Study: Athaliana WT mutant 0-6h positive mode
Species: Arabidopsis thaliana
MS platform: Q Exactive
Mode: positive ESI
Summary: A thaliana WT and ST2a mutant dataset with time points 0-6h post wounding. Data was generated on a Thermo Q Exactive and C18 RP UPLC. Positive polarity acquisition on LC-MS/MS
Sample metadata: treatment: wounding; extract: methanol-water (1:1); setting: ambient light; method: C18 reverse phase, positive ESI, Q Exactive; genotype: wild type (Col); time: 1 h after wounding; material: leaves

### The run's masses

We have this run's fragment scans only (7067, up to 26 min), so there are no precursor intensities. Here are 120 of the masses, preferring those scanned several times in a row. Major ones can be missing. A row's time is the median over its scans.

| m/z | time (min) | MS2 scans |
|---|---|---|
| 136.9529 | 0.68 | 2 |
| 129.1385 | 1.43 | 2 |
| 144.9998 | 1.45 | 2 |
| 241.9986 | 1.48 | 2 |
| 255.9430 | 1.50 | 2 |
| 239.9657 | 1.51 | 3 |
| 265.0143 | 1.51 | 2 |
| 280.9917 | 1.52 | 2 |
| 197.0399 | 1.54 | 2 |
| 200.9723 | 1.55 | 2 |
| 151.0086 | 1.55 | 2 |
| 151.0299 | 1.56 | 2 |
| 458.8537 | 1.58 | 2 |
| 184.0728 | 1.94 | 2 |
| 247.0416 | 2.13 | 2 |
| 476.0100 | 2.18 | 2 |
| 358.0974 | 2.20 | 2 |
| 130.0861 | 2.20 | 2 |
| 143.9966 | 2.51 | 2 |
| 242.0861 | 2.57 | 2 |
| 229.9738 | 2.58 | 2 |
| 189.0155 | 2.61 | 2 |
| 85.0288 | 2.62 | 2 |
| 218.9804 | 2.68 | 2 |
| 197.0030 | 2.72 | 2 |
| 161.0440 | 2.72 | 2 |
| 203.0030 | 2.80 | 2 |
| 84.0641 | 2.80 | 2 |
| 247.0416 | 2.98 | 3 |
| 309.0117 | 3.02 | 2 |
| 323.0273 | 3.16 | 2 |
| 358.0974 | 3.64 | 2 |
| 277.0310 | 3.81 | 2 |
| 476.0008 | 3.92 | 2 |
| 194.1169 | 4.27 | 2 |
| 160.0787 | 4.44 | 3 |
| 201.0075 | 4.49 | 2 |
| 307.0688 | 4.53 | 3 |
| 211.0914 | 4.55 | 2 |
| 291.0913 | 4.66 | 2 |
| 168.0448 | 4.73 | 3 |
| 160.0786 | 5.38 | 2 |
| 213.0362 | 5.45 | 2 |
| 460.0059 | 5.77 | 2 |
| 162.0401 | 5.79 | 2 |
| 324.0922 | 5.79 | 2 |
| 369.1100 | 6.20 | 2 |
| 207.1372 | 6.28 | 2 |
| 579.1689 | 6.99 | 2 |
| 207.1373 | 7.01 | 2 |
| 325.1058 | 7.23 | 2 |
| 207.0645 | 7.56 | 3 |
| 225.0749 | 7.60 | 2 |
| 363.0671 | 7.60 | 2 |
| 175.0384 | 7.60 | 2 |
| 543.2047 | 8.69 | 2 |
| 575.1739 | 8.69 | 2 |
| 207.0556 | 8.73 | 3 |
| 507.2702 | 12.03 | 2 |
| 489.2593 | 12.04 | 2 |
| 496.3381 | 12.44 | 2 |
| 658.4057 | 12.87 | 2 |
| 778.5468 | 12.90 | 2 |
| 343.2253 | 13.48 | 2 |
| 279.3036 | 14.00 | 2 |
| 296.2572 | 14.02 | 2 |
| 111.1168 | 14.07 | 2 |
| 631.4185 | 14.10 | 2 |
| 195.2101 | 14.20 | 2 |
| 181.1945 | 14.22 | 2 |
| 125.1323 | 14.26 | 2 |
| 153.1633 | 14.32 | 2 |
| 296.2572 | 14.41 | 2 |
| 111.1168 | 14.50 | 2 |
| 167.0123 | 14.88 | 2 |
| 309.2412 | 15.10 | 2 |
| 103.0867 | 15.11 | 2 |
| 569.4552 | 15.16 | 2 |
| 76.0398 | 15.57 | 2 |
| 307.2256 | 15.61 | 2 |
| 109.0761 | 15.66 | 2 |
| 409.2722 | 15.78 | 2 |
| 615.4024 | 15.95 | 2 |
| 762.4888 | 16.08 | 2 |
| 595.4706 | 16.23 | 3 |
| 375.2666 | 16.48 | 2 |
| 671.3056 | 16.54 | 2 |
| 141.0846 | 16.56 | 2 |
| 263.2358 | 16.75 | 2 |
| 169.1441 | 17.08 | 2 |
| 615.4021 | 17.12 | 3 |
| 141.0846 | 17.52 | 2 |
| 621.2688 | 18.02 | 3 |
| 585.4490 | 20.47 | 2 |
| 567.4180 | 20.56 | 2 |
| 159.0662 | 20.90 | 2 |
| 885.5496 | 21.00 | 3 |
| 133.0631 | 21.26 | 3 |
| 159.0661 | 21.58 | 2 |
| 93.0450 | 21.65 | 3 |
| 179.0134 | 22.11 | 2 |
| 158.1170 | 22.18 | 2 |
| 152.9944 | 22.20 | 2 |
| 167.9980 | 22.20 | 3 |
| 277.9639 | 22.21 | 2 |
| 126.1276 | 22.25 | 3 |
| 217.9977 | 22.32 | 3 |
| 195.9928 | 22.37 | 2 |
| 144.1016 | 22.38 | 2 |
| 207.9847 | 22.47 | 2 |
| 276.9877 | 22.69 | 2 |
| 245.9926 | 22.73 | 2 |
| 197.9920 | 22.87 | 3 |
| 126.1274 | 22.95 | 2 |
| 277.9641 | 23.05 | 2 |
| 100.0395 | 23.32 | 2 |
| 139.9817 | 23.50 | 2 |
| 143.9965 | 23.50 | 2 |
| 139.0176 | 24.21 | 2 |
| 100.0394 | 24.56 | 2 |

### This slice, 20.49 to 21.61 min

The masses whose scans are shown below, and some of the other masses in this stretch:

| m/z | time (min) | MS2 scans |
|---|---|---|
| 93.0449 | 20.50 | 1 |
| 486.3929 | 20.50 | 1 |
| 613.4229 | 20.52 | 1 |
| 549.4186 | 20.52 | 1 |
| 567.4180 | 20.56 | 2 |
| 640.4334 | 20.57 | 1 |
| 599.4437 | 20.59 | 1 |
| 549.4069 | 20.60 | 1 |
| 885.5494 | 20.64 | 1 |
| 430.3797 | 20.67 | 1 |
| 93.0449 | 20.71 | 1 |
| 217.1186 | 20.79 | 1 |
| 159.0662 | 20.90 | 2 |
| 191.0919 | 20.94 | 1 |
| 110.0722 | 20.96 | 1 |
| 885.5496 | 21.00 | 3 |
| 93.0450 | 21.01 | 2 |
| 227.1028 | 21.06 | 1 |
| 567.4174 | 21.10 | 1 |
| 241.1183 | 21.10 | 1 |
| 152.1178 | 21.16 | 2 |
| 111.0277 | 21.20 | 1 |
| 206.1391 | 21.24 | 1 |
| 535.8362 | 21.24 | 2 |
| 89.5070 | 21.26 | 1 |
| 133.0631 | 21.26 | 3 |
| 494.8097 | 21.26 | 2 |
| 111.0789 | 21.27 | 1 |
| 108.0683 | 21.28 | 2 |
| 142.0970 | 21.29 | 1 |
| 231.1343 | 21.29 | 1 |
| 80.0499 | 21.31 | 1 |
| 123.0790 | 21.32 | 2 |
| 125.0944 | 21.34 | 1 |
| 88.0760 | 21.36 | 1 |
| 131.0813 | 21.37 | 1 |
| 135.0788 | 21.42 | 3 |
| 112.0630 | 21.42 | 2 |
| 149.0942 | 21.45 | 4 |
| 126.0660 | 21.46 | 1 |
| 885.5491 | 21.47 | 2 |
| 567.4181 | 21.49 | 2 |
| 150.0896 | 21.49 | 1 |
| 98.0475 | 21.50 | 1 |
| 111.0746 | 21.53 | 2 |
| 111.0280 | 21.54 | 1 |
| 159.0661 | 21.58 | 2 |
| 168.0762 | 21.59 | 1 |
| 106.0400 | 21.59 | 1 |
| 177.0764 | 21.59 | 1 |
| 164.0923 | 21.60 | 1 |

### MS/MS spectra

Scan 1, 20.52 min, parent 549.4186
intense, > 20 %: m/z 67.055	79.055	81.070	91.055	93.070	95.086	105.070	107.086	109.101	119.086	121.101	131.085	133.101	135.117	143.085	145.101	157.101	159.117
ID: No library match. No formula scored well. Small ions: 159.117 C12H15+, 157.101 C12H13+, 145.101 C11H13+, 143.085 C11H11+, 135.117 C10H15+, 133.101 C10H13+, 131.085 C10H11+, 121.101 C9H13+, 119.086 C9H11+, 109.101 C8H13+, 107.086 C8H11+, 105.070 C8H9+, 95.086 C7H11+, 93.070 C7H9+, 91.055 C7H7+, 81.070 C6H9+, 79.055 C6H7+, 67.055 C5H7+. Often a marker: 91.055 (benzyl or tropylium); isomers are possible.

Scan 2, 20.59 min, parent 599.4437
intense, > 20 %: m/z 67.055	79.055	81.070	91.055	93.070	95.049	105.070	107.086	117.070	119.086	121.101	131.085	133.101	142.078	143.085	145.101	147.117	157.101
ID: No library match. Ranked ion formulas (unconfirmed): C41H59O3+ 0.81. The first would be C41H58O3 as [M+H]+. Under C41H59O3+: assigned ions: 157.101 C12H13+, 147.117 C11H15+, 145.101 C11H13+, 143.085 C11H11+, 133.101 C10H13+, 131.085 C10H11+, 121.101 C9H13+, 119.086 C9H11+, 117.070 C9H9+, 107.086 C8H11+, 105.070 C8H9+, 95.049 C6H7O+, 93.070 C7H9+, 91.055 C7H7+, 81.070 C6H9+, 79.055 C6H7+, 67.055 C5H7+.

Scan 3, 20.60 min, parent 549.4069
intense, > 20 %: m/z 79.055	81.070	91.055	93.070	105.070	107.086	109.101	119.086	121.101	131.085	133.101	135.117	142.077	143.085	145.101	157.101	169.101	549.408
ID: Best ion formula, uncertain: C40H53O+. Estimated probability 0.66.
Assigned peaks: 549.408 = precursor; 169.101 = C13H13+; 157.101 = C12H13+; 145.101 = C11H13+; 143.085 = C11H11+; 142.077 = C11H10+•; 135.117 = C10H15+; 133.101 = C10H13+; 131.085 = C10H11+; 121.101 = C9H13+; 119.086 = C9H11+; 109.101 = C8H13+; 107.086 = C8H11+; 105.070 = C8H9+; 93.070 = C7H9+; 91.055 = C7H7+; 81.070 = C6H9+; 79.055 = C6H7+

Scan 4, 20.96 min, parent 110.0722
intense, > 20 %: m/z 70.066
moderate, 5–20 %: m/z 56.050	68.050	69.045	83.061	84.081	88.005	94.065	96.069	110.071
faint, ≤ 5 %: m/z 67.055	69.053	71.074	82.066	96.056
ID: Ion C5H8N3+, likely [M+H]+ of C5H7N3; structure open. Estimated probability 0.76.
Assigned peaks: 110.071 = precursor; 83.061 = C4H7N2+ (HCN lost); 70.066 = C4H8N+ (CN2 lost); 69.045 = C3H5N2+ (C2H3N lost); 68.050 = C4H6N+ (CH2N2 lost); 56.050 = C3H6N+ (C2H2N2 lost)

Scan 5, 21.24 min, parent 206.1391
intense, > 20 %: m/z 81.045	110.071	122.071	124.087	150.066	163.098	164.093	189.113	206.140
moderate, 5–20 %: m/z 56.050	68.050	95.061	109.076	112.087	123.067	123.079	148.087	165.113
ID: Best ion formula, uncertain: C10H16N5+. Estimated probability 0.81.
Assigned peaks: 206.140 = precursor; 189.113 = C10H13N4+ (NH3 lost); 165.113 = C8H13N4+ (C2H3N lost); 164.093 = C7H10N5+ (C3H6 lost); 163.098 = C8H11N4+ (C2H5N lost); 148.087 = C8H10N3+ (C2H6N2 lost); 124.087 = C6H10N3+ (C4H6N2 lost); 123.079 = C6H9N3+•; 123.067 = C5H7N4+ (C5H9N lost); 122.071 = C6H8N3+ (C4H8N2 lost); 112.087 = C5H10N3+ (C5H6N2 lost); 110.071 = C5H8N3+ (C5H8N2 lost); 109.076 = C6H9N2+ (C4H7N3 lost); 95.061 = C5H7N2+ (C5H9N3 lost); 81.045 = C4H5N2+ (C6H11N3 lost); 68.050 = C4H6N+ (C6H10N4 lost); 56.050 = C3H6N+ (C7H10N4 lost)

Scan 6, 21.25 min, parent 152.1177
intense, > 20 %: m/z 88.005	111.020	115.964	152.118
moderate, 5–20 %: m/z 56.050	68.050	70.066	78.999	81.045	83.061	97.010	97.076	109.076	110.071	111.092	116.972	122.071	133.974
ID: Best ion formula, uncertain: C8H14N3+. Much of the strong signal is not assigned to this ion.

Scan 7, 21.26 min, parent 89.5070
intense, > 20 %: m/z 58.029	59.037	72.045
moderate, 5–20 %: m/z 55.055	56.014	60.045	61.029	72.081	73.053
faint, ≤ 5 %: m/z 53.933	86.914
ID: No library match. No formula scored well.

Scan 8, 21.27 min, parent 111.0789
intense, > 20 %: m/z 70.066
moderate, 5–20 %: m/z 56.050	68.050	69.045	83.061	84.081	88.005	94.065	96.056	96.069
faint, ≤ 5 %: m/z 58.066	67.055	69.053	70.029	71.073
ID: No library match. No formula scored well. Small ions: 96.056 C4H6N3+, 83.061 C4H7N2+, 70.066 C4H8N+, 69.045 C3H5N2+, 68.050 C4H6N+, 56.050 C3H6N+. Often a marker: 70.066 (proline immonium); isomers are possible.

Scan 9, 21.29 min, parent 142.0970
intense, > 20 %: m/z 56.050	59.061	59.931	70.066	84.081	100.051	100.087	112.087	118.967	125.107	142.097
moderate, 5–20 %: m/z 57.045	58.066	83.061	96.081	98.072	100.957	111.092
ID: The ion is C6H12N3O+. Estimated probability 0.93.
Assigned peaks: 142.097 = precursor; 112.087 = C5H10N3+ (CH2O lost); 100.087 = C4H10N3+ (C2H2O lost); 100.051 = C3H6N3O+ (C3H6 lost); 98.072 = C4H8N3+ (C2H4O lost); 84.081 = C5H10N+ (CH2N2O lost); 83.061 = C4H7N2+ (C2H5NO lost); 70.066 = C4H8N+ (C2H4N2O lost); 59.061 = C2H7N2+ (C4H5NO lost); 58.066 = C3H8N+ (C3H4N2O lost); 57.045 = C2H5N2+ (C4H7NO lost); 56.050 = C3H6N+ (C3H6N2O lost)

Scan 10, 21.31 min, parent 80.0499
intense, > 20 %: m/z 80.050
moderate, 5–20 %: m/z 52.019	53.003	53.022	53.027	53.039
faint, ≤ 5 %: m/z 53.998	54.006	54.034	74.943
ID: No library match. No formula scored well. Mass differences fit HCN to 53.039, C2H4 to 52.019. Small ions: 54.034 C3H4N+, 53.039 C4H5+, 52.019 C3H2N+.

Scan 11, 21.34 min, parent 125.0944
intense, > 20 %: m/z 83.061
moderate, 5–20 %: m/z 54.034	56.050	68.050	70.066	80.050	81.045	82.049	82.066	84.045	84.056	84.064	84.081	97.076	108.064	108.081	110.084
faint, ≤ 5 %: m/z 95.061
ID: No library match. No formula scored well. Small ions: 97.076 C5H9N2+, 84.081 C5H10N+, 84.056 C3H6N3+, 83.061 C4H7N2+, 82.066 C5H8N+, 81.045 C4H5N2+, 80.050 C5H6N+, 70.066 C4H8N+, 68.050 C4H6N+, 56.050 C3H6N+, 54.034 C3H4N+.

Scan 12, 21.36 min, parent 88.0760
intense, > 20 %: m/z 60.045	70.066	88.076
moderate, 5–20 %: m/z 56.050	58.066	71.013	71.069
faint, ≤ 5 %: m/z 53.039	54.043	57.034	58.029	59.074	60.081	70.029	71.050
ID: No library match. No formula scored well. Mass differences fit H2O to 70.066, C2H4 to 60.045, CH2O to 58.066, CH4O to 56.050. Small ions: 71.050 C4H7O+, 70.066 C4H8N+, 60.045 C2H6NO+, 58.066 C3H8N+, 56.050 C3H6N+. Often a marker: 70.066 (proline immonium); isomers are possible.

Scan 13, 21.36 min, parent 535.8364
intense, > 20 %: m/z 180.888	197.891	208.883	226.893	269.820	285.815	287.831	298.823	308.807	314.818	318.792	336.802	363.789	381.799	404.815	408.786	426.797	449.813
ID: Likely inorganic or metal-containing ion. Estimated probability 0.80.

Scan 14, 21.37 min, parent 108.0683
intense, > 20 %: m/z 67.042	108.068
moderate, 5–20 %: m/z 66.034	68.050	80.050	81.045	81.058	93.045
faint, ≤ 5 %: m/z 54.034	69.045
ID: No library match. No formula scored well. Mass differences fit HCN to 81.058. Small ions: 93.045 C5H5N2+, 81.045 C4H5N2+, 80.050 C5H6N+, 68.050 C4H6N+, 66.034 C4H4N+.

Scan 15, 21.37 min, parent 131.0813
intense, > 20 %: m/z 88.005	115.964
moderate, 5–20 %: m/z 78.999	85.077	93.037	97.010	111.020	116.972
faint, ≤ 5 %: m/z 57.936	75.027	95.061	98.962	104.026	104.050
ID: Best ion formula, uncertain: C5H11N2O2+. The call may need more than this one scan. Much of the strong signal is not assigned to this ion.

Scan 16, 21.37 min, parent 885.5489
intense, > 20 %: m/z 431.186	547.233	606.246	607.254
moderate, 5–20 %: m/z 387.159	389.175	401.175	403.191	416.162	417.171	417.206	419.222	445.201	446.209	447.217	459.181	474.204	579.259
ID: [M+H]+ of C55H72N4O6; a weak lead is Pheophytin-b, C=Cc1c(C)c2cc3nc(c4c5[nH]c(cc6nc(cc1[nH]2)C(C=O)=C6CC)c(C)c5C(=O)C4C(=O)OC)C(CCC(=O)OCC=C(C)CCCC(C)CCCC(C)CCCC(C)C)C3C or something close to it. Estimated probability 0.50. Class: Tetrapyrroles and derivatives.
Assigned peaks: 547.233 = C33H31N4O4+; 474.204 = C27H28N3O5+; 459.181 = C28H27O6+; 447.217 = C28H31O5+; 446.209 = C26H28N3O4+; 445.201 = C28H29O5+; 419.222 = C27H31O4+; 417.206 = C27H29O4+; 416.162 = C24H22N3O4+; 403.191 = C26H27O4+; 401.175 = C26H25O4+; 389.175 = C25H25O4+; 387.159 = C25H23O4+

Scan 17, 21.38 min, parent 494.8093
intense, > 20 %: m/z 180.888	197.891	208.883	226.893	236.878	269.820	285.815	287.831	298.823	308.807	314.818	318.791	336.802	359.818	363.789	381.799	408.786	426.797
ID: Likely inorganic or metal-containing ion. Estimated probability 0.80.

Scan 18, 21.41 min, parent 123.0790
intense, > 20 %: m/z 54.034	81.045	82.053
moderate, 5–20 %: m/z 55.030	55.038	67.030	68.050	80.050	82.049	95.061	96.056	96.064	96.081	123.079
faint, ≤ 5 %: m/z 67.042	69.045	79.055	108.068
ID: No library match. No formula scored well. Small ions: 96.056 C4H6N3+, 95.061 C5H7N2+, 81.045 C4H5N2+, 80.050 C5H6N+, 68.050 C4H6N+, 67.030 C3H3N2+, 55.030 C2H3N2+, 54.034 C3H4N+.

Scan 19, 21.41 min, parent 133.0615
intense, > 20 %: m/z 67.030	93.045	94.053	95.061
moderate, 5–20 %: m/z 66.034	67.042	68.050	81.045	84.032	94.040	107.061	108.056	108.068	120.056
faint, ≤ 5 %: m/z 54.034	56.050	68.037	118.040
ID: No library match. No formula scored well. Small ions: 120.056 C6H6N3+, 95.061 C5H7N2+, 81.045 C4H5N2+, 68.050 C4H6N+, 67.030 C3H3N2+, 66.034 C4H4N+.

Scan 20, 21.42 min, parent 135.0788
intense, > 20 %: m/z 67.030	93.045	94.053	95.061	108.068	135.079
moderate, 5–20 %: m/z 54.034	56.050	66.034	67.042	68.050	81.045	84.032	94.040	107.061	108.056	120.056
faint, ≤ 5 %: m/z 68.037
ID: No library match. No formula scored well. Mass differences fit HCN to 108.068. Small ions: 120.056 C6H6N3+, 108.056 C5H6N3+, 107.061 C6H7N2+, 95.061 C5H7N2+, 94.040 C4H4N3+, 93.045 C5H5N2+, 81.045 C4H5N2+, 68.050 C4H6N+, 67.030 C3H3N2+, 66.034 C4H4N+, 56.050 C3H6N+.

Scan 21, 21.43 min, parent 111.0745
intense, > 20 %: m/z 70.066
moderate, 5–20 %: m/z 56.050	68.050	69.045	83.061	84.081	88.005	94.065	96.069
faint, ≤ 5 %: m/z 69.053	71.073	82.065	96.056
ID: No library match. No formula scored well.

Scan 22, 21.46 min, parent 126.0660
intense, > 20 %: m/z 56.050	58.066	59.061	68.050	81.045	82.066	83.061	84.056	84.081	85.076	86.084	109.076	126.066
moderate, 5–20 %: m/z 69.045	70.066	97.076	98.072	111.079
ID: Ion C5H8N3O+, likely [M+H]+ of C5H7N3O; structure open. Estimated probability 0.78.
Assigned peaks: 126.066 = precursor; 98.072 = C4H8N3+ (CO lost); 84.056 = C3H6N3+ (C2H2O lost); 83.061 = C4H7N2+ (HNCO lost); 81.045 = C4H5N2+ (CH3NO lost); 70.066 = C4H8N+ (CN2O lost); 69.045 = C3H5N2+ (C2H3NO lost); 68.050 = C4H6N+ (CH2N2O lost); 59.061 = C2H7N2+ (C3HNO lost); 58.066 = C3H8N+ (C2N2O lost); 56.050 = C3H6N+ (C2H2N2O lost)

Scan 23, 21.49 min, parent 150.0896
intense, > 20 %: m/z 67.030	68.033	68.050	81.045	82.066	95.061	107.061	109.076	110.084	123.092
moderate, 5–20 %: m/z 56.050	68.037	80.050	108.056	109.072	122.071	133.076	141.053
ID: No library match. No formula scored well. Small ions: 122.071 C6H8N3+, 109.076 C6H9N2+, 108.056 C5H6N3+, 107.061 C6H7N2+, 95.061 C5H7N2+, 82.066 C5H8N+, 81.045 C4H5N2+, 80.050 C5H6N+, 68.050 C4H6N+, 56.050 C3H6N+.

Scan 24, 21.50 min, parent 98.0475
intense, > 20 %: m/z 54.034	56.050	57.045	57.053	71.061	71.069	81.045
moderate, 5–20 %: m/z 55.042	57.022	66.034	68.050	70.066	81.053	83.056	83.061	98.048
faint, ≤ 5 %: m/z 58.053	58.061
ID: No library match. No formula scored well. Small ions: 81.045 C4H5N2+, 68.050 C4H6N+, 66.034 C4H4N+, 57.045 C2H5N2+, 56.050 C3H6N+, 54.034 C3H4N+.

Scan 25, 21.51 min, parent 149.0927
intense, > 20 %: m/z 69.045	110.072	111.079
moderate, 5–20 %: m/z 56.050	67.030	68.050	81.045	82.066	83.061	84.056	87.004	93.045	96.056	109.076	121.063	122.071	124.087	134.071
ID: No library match. No formula scored well. Small ions: 134.071 C7H8N3+, 84.056 C3H6N3+, 83.061 C4H7N2+, 82.066 C5H8N+, 56.050 C3H6N+.

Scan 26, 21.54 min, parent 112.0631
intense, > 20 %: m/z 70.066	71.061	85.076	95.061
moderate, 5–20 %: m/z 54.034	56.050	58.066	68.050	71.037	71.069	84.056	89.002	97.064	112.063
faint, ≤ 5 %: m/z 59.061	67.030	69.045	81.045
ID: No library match. No formula scored well. Small ions: 95.061 C5H7N2+, 84.056 C3H6N3+, 71.061 C3H7N2+, 70.066 C4H8N+, 68.050 C4H6N+, 58.066 C3H8N+, 56.050 C3H6N+, 54.034 C3H4N+. Often a marker: 70.066 (proline immonium); isomers are possible.

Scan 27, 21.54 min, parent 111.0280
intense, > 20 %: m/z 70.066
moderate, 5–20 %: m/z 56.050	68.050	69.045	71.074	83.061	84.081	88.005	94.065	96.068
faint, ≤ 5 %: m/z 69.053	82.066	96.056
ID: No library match. No formula scored well. Small ions: 56.050 C3H6N+.

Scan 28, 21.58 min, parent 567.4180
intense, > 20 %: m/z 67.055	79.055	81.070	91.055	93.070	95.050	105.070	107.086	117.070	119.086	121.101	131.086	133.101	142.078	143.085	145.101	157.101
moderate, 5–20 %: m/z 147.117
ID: Best ion formula, uncertain: C40H55O2+. Estimated probability 0.81. Class: Prenol lipids.
Assigned peaks: 157.101 = C12H13+; 147.117 = C11H15+; 145.101 = C11H13+; 143.085 = C11H11+; 142.078 = C11H10+•; 133.101 = C10H13+; 131.086 = C10H11+; 121.101 = C9H13+; 119.086 = C9H11+; 117.070 = C9H9+; 107.086 = C8H11+; 105.070 = C8H9+; 95.050 = C6H7O+; 93.070 = C7H9+; 91.055 = C7H7+; 81.070 = C6H9+; 79.055 = C6H7+; 67.055 = C5H7+

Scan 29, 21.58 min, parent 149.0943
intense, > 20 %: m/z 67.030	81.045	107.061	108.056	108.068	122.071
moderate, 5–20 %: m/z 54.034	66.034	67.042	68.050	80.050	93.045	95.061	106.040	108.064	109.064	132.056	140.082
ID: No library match. No formula scored well. Small ions: 122.071 C6H8N3+, 108.056 C5H6N3+, 107.061 C6H7N2+, 106.040 C5H4N3+, 95.061 C5H7N2+, 93.045 C5H5N2+, 81.045 C4H5N2+, 80.050 C5H6N+.

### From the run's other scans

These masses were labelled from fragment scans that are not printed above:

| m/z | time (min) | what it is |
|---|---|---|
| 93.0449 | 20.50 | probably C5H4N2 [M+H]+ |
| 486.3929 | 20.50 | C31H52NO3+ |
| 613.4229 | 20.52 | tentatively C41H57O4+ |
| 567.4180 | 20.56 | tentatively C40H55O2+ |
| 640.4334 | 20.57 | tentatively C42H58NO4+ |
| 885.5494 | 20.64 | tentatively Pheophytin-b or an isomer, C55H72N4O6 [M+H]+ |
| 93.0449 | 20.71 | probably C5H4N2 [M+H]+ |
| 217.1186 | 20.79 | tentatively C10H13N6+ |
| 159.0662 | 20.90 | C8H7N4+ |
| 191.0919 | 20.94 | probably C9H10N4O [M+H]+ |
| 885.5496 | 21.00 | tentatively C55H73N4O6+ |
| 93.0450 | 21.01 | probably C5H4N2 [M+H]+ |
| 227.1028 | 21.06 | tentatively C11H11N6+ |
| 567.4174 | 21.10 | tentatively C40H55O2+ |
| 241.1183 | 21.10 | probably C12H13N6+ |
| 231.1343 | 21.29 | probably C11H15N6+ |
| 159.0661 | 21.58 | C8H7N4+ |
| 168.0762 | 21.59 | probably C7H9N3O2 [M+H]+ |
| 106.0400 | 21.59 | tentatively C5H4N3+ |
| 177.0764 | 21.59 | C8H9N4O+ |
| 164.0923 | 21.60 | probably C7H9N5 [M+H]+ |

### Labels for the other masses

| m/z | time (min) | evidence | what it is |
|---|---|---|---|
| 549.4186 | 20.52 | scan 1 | unassigned |
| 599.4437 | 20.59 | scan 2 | unassigned |
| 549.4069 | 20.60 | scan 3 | tentatively C40H53O+ |
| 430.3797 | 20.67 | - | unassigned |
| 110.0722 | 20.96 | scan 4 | probably C5H7N3 [M+H]+ |
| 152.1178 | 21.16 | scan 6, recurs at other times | tentatively C8H14N3+ (the spectrum may be mixed) (perhaps background, or a peak's tail) |
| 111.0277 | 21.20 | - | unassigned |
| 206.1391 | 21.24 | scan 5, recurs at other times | tentatively C10H16N5+ (perhaps background, or a peak's tail) |
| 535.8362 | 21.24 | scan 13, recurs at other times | probably an inorganic or metal-containing ion (perhaps background, or a peak's tail) |
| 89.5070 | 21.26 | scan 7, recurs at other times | unassigned (perhaps background, or a peak's tail) |
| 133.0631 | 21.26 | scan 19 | unassigned |
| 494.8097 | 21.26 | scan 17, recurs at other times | probably an inorganic or metal-containing ion (perhaps background, or a peak's tail) |
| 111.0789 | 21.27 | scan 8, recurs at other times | unassigned (perhaps background, or a peak's tail) |
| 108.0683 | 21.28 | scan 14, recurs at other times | unassigned (perhaps background, or a peak's tail) |
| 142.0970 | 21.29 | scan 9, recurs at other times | C6H12N3O+ (perhaps background, or a peak's tail) |
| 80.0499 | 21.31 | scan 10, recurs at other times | unassigned (perhaps background, or a peak's tail) |
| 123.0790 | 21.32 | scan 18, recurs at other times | unassigned (perhaps background, or a peak's tail) |
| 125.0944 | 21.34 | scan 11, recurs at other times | unassigned (perhaps background, or a peak's tail) |
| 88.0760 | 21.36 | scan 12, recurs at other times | unassigned (perhaps background, or a peak's tail) |
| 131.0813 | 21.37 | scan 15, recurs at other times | tentatively C5H11N2O2+ (the spectrum may be mixed) (perhaps background, or a peak's tail) |
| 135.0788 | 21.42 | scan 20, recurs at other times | unassigned (perhaps background, or a peak's tail) |
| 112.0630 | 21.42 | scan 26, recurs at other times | unassigned (perhaps background, or a peak's tail) |
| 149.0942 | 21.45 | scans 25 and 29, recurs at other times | unassigned (perhaps background, or a peak's tail) |
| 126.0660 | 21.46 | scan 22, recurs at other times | probably C5H7N3O [M+H]+ (perhaps background, or a peak's tail) |
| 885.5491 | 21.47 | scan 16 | tentatively Pheophytin-b or an isomer, C55H72N4O6 [M+H]+ |
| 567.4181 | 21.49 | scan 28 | tentatively C40H55O2+ |
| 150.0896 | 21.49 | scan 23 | unassigned |
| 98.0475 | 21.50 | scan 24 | unassigned |
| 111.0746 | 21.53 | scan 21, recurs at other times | unassigned (perhaps background, or a peak's tail) |
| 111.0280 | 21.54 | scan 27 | unassigned |